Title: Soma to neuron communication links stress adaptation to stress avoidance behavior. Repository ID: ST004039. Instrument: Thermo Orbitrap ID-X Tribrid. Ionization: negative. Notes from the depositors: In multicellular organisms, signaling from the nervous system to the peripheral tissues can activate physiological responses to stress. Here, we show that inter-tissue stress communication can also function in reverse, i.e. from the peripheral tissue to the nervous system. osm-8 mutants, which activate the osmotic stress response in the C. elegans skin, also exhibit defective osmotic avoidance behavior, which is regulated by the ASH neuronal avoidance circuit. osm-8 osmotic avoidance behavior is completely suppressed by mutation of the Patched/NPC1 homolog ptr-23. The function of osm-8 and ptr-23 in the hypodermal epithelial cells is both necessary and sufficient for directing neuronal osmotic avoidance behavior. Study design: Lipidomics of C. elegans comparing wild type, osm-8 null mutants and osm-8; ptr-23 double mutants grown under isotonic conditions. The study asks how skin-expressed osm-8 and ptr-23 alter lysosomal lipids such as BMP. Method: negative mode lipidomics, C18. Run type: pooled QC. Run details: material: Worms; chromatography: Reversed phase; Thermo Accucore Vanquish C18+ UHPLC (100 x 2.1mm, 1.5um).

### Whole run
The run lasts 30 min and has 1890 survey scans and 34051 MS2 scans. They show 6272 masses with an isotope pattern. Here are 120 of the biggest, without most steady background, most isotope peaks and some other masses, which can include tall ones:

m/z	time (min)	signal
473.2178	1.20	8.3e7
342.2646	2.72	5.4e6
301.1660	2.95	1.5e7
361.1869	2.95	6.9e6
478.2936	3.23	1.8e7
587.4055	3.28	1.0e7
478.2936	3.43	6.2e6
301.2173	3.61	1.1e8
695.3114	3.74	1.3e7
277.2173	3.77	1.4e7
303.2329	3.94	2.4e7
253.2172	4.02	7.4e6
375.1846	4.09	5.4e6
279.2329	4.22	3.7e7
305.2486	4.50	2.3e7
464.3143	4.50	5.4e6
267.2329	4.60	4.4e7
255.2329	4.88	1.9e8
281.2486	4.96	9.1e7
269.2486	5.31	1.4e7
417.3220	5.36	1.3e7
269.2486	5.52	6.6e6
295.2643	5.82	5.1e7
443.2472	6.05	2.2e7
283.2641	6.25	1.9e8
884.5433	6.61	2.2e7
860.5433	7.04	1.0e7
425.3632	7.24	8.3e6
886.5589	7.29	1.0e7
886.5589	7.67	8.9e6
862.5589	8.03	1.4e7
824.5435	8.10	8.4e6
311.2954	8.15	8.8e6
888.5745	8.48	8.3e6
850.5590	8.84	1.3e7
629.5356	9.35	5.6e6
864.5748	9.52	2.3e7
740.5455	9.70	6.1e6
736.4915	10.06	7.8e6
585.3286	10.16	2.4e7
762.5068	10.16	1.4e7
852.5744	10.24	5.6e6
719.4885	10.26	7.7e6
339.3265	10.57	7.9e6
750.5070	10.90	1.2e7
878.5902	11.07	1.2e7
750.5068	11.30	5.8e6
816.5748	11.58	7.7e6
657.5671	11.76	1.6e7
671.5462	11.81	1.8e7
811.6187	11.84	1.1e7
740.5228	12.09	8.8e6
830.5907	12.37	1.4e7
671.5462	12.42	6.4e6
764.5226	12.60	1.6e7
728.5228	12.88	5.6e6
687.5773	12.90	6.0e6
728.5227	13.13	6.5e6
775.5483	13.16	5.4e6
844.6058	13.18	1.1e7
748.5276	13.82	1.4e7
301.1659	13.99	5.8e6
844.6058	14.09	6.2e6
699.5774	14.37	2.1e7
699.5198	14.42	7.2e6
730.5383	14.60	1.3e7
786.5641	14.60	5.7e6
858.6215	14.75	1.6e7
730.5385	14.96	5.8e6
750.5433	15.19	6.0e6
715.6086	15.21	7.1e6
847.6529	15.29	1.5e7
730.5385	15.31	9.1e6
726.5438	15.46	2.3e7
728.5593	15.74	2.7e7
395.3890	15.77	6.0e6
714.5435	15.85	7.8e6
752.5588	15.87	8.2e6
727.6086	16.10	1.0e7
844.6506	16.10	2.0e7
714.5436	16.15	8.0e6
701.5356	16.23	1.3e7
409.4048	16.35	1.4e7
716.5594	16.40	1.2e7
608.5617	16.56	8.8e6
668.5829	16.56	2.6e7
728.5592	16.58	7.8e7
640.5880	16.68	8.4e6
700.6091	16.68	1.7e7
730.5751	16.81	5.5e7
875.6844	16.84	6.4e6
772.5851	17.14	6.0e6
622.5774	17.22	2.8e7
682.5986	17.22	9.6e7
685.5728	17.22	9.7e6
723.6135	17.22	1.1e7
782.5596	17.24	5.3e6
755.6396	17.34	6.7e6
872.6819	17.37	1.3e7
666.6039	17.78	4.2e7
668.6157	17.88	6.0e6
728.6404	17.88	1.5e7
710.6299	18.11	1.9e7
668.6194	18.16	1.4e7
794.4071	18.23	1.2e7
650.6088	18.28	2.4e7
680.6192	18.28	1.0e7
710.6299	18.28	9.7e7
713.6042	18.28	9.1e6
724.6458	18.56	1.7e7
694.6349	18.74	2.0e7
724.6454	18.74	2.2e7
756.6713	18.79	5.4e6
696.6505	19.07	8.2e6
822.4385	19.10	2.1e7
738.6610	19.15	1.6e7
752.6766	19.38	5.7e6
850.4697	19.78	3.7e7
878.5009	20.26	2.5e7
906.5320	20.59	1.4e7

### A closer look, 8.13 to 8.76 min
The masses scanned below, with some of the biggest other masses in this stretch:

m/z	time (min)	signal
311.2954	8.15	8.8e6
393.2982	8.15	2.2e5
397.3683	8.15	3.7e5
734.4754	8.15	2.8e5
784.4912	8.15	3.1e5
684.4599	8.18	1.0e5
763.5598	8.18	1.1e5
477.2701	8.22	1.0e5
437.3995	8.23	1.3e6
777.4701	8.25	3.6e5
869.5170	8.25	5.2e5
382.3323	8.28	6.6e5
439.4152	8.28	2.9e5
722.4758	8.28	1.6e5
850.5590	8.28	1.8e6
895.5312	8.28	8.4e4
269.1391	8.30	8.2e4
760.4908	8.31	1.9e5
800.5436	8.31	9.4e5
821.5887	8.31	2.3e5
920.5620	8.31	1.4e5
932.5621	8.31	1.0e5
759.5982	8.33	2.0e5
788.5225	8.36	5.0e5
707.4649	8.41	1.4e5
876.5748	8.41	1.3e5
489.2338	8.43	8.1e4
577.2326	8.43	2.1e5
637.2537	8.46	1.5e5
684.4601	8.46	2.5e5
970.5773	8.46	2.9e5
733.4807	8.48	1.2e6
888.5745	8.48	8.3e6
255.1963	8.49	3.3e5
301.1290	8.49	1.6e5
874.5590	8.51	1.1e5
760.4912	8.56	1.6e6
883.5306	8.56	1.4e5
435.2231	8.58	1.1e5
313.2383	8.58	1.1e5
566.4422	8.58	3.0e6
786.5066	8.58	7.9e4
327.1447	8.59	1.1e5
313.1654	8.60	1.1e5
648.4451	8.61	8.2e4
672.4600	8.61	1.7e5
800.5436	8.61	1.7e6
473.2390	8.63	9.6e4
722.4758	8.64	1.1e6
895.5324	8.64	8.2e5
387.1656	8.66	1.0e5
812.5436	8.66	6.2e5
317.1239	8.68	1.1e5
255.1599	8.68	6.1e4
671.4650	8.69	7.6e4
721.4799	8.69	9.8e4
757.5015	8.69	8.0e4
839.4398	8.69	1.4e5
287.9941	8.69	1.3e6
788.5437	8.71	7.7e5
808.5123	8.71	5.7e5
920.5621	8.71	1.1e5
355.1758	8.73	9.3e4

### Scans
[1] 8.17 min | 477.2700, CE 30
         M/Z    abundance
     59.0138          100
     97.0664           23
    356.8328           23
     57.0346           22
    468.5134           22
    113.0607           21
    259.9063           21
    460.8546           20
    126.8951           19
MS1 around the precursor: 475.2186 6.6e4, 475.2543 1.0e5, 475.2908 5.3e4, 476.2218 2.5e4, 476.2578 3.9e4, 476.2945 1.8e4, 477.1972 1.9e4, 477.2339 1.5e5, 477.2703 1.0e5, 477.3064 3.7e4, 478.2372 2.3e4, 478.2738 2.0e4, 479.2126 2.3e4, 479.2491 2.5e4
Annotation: The ion is C23H41O10-. This ion alone may not settle the call.

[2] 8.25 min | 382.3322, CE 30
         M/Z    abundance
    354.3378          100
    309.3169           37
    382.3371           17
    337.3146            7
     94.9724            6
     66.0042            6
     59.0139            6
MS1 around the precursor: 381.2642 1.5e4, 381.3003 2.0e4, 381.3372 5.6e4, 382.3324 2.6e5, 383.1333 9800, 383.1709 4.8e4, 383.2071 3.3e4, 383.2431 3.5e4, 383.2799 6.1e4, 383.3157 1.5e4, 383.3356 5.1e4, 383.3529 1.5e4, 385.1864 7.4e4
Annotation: Assigned ions: 354.3378 C22H44NO2-, 309.3169 C21H41O-, 59.0139 C2H3O2-. C23H44NO3-; most likely C23H45NO3 as [M-H]-. No structure assigned.

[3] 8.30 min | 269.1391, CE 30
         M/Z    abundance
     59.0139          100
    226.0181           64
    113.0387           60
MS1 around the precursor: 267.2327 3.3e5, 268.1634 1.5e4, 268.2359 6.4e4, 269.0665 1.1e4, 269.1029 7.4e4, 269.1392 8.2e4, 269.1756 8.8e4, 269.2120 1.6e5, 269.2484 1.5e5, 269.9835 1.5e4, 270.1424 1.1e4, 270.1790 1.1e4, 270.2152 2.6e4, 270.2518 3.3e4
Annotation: Peaks explained: 113.0387 C9H5-, 59.0139 C2H3O2-. The ion is C14H21O5-.

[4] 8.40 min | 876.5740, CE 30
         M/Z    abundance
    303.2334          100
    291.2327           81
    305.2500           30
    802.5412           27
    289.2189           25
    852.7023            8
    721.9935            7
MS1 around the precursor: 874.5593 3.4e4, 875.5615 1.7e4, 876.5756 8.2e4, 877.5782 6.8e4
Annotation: Assigned product ions: 802.5412 C46H77NO8P-, 303.2334 C20H31O2-, 291.2327 C19H31O2-. Fragments are those of a phosphatidylcholine. Mass fits PC 19:3_20:4, C47H80NO8P, as [M+CH3COO]-.

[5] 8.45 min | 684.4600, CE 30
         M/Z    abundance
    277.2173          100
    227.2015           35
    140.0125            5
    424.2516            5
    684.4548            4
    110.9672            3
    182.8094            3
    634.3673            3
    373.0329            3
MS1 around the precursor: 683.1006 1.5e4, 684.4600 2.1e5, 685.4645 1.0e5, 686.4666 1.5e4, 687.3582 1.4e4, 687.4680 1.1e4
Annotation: Assigned ions: 277.2173 C18H29O2-, 227.2015 C14H27O2-. The fragments point to phosphatidylethanolamine: PE 14:0_18:3, C37H68NO8P, [M-H]-. Chain lengths come from the fragments; sn-positions and double-bond positions are open.

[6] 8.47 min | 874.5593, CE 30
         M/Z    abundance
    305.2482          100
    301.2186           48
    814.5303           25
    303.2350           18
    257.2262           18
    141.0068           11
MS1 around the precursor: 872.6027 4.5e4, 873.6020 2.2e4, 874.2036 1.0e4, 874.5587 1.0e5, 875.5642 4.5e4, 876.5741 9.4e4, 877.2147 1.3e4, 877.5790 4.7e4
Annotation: C49H81NO10P-; most likely C48H80NO8P as [M+HCOO]-. No structure assigned. Likely class: Glycerophospholipids.

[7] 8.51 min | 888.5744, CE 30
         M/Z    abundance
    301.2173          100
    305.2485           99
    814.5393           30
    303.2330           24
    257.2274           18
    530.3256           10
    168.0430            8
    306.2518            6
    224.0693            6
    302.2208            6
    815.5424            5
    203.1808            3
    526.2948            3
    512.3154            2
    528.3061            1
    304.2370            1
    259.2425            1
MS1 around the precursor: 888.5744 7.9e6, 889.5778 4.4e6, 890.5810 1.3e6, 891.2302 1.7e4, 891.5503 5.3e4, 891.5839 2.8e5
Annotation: Assigned ions: 814.5393 C47H77NO8P-, 305.2485 C20H33O2-, 301.2173 C20H29O2-. The fragments point to phosphatidylcholine: PC 20:3_20:5, C48H80NO8P, [M+CH3COO]-. Chain lengths come from the fragments; sn-positions and double-bond positions are open.

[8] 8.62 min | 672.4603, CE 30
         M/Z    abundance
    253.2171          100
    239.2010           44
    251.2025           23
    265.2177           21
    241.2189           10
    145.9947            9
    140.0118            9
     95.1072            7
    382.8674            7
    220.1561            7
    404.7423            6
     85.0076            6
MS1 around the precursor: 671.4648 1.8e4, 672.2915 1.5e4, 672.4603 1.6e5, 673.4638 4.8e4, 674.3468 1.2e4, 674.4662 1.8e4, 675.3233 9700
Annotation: [M-H]- of PE 15:1_16:1, C36H68NO8P (rule-based lipid annotation). Double-bond positions are not determined.

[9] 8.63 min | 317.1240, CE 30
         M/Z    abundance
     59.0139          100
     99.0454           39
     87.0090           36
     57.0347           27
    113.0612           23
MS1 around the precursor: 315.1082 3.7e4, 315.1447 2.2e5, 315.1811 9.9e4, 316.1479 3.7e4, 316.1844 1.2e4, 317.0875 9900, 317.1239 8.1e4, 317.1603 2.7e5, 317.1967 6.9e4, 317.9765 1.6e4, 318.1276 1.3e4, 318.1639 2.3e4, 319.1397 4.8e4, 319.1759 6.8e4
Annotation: Fragment formulas: 99.0454 C5H7O2-, 59.0139 C2H3O2-. Best ion formula, uncertain: C14H21O8-. The spectrum may be mixed.

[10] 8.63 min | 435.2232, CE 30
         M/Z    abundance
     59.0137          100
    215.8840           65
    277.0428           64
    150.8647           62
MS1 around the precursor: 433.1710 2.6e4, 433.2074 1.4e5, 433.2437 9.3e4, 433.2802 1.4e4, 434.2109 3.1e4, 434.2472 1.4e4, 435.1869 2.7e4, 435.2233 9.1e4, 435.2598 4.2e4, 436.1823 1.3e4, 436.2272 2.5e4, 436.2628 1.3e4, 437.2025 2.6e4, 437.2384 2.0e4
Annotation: Best ion formula, uncertain: C20H35O10-. A better scan would help confirm this. Much of the strong signal is not assigned to this ion.

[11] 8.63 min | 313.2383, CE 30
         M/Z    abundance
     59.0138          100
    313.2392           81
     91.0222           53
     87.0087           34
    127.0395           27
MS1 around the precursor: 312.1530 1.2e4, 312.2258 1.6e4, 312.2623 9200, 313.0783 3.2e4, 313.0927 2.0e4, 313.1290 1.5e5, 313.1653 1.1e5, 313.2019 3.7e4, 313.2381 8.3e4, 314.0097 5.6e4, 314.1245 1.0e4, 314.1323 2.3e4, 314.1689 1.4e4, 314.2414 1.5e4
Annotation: Best ion formula, uncertain: C18H33O4-. Possibly formed in the source. The spectrum may be mixed.

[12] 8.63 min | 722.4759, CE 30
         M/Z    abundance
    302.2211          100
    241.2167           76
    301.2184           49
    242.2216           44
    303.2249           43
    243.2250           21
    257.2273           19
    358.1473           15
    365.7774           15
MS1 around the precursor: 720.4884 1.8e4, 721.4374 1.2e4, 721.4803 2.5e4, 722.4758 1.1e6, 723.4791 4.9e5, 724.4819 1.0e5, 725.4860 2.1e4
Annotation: Assigned ions: 257.2273 C19H29-, 241.2167 C15H29O2-. The ion is C40H69NO8P-. Likely class: Glycerophospholipids.

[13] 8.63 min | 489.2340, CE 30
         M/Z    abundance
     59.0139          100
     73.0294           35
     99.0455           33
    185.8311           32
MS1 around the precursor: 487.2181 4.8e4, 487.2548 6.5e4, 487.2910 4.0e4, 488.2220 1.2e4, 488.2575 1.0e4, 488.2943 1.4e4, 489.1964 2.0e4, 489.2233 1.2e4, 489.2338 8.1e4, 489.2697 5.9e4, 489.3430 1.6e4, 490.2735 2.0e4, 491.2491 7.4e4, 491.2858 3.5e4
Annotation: Assigned product ions: 99.0455 C5H7O2-, 73.0294 C3H5O2-, 59.0139 C2H3O2-. Best ion formula, uncertain: C23H37O11-. The spectrum may be mixed.

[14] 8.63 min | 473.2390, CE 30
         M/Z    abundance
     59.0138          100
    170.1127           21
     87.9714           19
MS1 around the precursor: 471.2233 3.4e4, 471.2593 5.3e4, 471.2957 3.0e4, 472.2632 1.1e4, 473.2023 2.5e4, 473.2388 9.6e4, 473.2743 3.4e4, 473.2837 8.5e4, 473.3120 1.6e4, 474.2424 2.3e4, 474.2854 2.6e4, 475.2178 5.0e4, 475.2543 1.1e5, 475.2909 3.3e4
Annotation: Best ion formula, uncertain: C23H37O10-. A better scan would help confirm this. The spectrum may be mixed.

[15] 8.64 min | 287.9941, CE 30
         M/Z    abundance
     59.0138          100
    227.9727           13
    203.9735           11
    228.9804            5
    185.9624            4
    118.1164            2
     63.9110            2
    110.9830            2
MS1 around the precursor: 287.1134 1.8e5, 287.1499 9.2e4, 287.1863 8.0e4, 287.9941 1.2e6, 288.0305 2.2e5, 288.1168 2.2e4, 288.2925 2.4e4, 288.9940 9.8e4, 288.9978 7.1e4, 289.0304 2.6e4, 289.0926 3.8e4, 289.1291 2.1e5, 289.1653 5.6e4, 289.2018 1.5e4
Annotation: Candidate ion formulas, none certain: C8H8N3O5P2-, score 0.68. The first would be C8H9N3O5P2 as [M-H]-. If C8H8N3O5P2-: fragments: 227.9727 C6H4N3O3P2-, 203.9735 C4H4N3O3P2-, 59.0138 C2H3O2-. Losses from the precursor: C2H4O2 to 227.9727.

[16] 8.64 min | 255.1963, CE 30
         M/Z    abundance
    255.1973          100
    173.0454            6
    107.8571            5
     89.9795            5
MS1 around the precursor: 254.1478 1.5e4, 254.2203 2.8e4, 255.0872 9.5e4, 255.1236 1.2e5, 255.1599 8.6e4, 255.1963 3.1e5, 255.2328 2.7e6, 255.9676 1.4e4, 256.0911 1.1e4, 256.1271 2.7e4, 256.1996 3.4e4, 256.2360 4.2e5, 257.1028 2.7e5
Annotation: The ion is C15H27O3-. A better scan would help confirm this. The spectrum may be mixed.

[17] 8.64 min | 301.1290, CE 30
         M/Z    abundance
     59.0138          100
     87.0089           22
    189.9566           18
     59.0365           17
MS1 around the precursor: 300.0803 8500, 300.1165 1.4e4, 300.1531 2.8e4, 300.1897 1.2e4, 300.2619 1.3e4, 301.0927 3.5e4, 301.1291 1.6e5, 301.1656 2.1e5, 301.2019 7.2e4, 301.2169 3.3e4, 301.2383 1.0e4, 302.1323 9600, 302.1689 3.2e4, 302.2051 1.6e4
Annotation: Assigned product ions: 87.0089 C3H3O3-, 59.0138 C2H3O2-. Best ion formula, uncertain: C14H21O7-. The spectrum may be mixed.

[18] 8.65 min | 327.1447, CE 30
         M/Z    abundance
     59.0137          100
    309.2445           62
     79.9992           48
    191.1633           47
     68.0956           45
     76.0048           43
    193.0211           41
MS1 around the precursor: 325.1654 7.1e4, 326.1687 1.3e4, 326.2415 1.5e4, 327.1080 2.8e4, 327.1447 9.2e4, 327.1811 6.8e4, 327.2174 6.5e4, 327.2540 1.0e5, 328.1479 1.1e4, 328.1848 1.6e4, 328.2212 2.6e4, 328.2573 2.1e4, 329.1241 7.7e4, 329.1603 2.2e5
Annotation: The ion is C16H23O7-. A better scan would help confirm this. The spectrum may be mixed.

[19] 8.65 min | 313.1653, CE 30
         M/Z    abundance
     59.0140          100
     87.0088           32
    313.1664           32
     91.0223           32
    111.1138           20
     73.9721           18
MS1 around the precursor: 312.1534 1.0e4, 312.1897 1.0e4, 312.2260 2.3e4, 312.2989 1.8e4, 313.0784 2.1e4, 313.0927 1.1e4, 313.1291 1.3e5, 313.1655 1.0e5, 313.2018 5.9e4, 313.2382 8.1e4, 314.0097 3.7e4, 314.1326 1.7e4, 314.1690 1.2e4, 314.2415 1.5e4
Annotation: Fragments: 87.0088 C3H3O3-, 59.0140 C2H3O2-. Best ion formula, uncertain: C16H25O6-. The spectrum may be mixed.

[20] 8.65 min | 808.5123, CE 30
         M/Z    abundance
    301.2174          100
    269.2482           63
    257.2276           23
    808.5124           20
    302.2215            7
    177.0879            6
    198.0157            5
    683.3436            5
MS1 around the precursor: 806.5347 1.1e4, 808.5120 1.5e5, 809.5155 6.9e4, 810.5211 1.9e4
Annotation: Peaks explained: 301.2174 C20H29O2-, 269.2482 C17H33O2-. Likely the lipid PE 38:6 (C43H74NO8P, [M+HCOO]-).

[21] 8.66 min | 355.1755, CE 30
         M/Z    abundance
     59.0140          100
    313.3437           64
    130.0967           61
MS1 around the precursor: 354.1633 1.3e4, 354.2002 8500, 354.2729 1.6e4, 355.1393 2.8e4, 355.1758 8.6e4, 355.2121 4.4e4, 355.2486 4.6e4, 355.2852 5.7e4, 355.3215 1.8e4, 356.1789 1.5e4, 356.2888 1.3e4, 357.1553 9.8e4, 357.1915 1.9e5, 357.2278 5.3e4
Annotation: Best ion formula, uncertain: C18H27O7-. A better scan would help confirm this. The spectrum may be mixed.

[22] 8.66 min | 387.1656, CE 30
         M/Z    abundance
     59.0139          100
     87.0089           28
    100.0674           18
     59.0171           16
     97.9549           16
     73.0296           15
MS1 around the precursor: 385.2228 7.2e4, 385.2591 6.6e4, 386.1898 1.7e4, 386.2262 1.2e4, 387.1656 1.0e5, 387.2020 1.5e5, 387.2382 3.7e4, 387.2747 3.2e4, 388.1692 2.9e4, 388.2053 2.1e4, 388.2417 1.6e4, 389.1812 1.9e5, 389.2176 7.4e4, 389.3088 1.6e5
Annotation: The ion is C18H27O9-. A better scan would help confirm this. The spectrum may be mixed.

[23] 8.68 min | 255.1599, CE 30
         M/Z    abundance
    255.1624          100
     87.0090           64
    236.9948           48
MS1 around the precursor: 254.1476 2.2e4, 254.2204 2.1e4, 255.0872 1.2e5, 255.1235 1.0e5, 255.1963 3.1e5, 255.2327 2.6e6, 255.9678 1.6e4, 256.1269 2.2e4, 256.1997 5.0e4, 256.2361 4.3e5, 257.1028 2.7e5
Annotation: The ion is C14H23O4-. This ion alone may not settle the call.

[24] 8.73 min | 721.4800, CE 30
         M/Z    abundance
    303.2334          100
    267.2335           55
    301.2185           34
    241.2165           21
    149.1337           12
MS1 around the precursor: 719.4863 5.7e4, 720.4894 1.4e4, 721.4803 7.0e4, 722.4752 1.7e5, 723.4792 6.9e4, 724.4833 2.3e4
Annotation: Peaks explained: 303.2334 C20H31O2-, 267.2335 C17H31O2-, 241.2165 C15H29O2-, 149.1337 C11H17-. C41H70O8P-; most likely C41H71O8P as [M-H]-. No structure assigned. Likely class: Glycerophospholipids.
Chance of each structure for C41H71O8P [M-H]-: 46% CCC=CCC=CCC=CCC=CCCCCCCC(=O)OC(COC(=O)CCCCCCCC=CCCCCCCC)COP(=O)(O)OC; 3% CCC=CCC=CCC=CCC=CCCCCC(=O)OC(COC(=O)CCCCCCCC=CCCCCCCCC)COP(=O)(O)OCC; 51% other

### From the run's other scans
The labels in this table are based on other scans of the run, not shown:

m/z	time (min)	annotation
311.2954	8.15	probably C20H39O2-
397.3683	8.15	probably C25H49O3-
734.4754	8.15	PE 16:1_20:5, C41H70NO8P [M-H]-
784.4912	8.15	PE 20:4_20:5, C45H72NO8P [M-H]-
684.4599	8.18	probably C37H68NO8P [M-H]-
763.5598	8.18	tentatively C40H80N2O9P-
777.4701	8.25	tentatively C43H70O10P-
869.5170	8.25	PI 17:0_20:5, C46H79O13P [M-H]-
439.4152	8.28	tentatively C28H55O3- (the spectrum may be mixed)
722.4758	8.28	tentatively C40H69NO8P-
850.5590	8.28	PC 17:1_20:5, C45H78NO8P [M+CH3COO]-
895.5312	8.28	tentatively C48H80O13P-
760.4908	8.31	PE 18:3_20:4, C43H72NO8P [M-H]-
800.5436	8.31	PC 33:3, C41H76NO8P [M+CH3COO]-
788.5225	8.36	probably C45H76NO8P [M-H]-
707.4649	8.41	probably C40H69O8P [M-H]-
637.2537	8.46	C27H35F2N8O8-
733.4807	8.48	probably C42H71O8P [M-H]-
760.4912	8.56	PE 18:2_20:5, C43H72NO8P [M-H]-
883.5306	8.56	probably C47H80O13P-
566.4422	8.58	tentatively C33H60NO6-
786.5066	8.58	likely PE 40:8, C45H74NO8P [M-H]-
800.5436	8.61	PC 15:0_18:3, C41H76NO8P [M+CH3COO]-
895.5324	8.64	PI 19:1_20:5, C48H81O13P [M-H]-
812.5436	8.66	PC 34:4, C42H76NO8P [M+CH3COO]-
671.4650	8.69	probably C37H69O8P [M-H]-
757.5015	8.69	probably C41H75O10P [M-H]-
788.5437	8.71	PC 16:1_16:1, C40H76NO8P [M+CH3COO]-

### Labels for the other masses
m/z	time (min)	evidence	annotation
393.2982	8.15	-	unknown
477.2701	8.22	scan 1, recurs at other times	probably C23H41O10- (perhaps background, or a peak's tail)
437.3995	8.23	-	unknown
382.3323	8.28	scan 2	probably C23H45NO3 [M-H]-
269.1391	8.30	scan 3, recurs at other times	C14H21O5- (perhaps background, or a peak's tail)
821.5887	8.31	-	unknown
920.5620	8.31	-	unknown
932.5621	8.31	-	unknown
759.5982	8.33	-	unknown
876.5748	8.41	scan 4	PC 19:3_20:4, C47H80NO8P [M+CH3COO]-
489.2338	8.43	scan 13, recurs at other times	tentatively C23H37O11- (the spectrum may be mixed) (perhaps background, or a peak's tail)
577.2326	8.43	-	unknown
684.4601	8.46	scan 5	PE 14:0_18:3, C37H68NO8P [M-H]-
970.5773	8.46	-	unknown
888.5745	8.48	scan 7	PC 20:3_20:5, C48H80NO8P [M+CH3COO]-
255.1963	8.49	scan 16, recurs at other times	probably C15H27O3- (the spectrum may be mixed) (perhaps background, or a peak's tail)
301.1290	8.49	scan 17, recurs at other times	tentatively C14H21O7- (the spectrum may be mixed) (perhaps background, or a peak's tail)
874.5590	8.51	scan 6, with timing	probably [M+HCOO]- of the molecule that gives 888.5745 (PC 20:3_20:5)
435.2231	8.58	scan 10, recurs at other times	tentatively C20H35O10- (the spectrum may be mixed) (perhaps background, or a peak's tail)
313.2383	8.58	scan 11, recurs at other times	tentatively C18H33O4- (the spectrum may be mixed) (perhaps background, or a peak's tail)
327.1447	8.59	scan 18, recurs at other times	probably C16H23O7- (the spectrum may be mixed) (perhaps background, or a peak's tail)
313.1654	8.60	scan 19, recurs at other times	tentatively C16H25O6- (the spectrum may be mixed) (perhaps background, or a peak's tail)
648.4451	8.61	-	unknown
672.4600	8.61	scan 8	PE 15:1_16:1, C36H68NO8P [M-H]-
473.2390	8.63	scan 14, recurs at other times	tentatively C23H37O10- (the spectrum may be mixed) (perhaps background, or a peak's tail)
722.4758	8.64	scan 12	C40H69NO8P-
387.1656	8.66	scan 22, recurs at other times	probably C18H27O9- (the spectrum may be mixed) (perhaps background, or a peak's tail)
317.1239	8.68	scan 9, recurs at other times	tentatively C14H21O8- (the spectrum may be mixed) (perhaps background, or a peak's tail)
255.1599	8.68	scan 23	probably C14H23O4-
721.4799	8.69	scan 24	probably C41H71O8P [M-H]-
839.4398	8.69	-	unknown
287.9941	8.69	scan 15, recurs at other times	unknown (perhaps background, or a peak's tail)
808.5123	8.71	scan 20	likely PE 38:6, C43H74NO8P [M+HCOO]-
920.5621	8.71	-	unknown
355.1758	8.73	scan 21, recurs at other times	tentatively C18H27O7- (the spectrum may be mixed) (perhaps background, or a peak's tail)

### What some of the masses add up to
- At 8.48 min, 2 masses probably come from one molecule, PC 20:3_20:5 (C48H80NO8P): 888.5745 [M+CH3COO]- and 874.5590 [M+HCOO]-.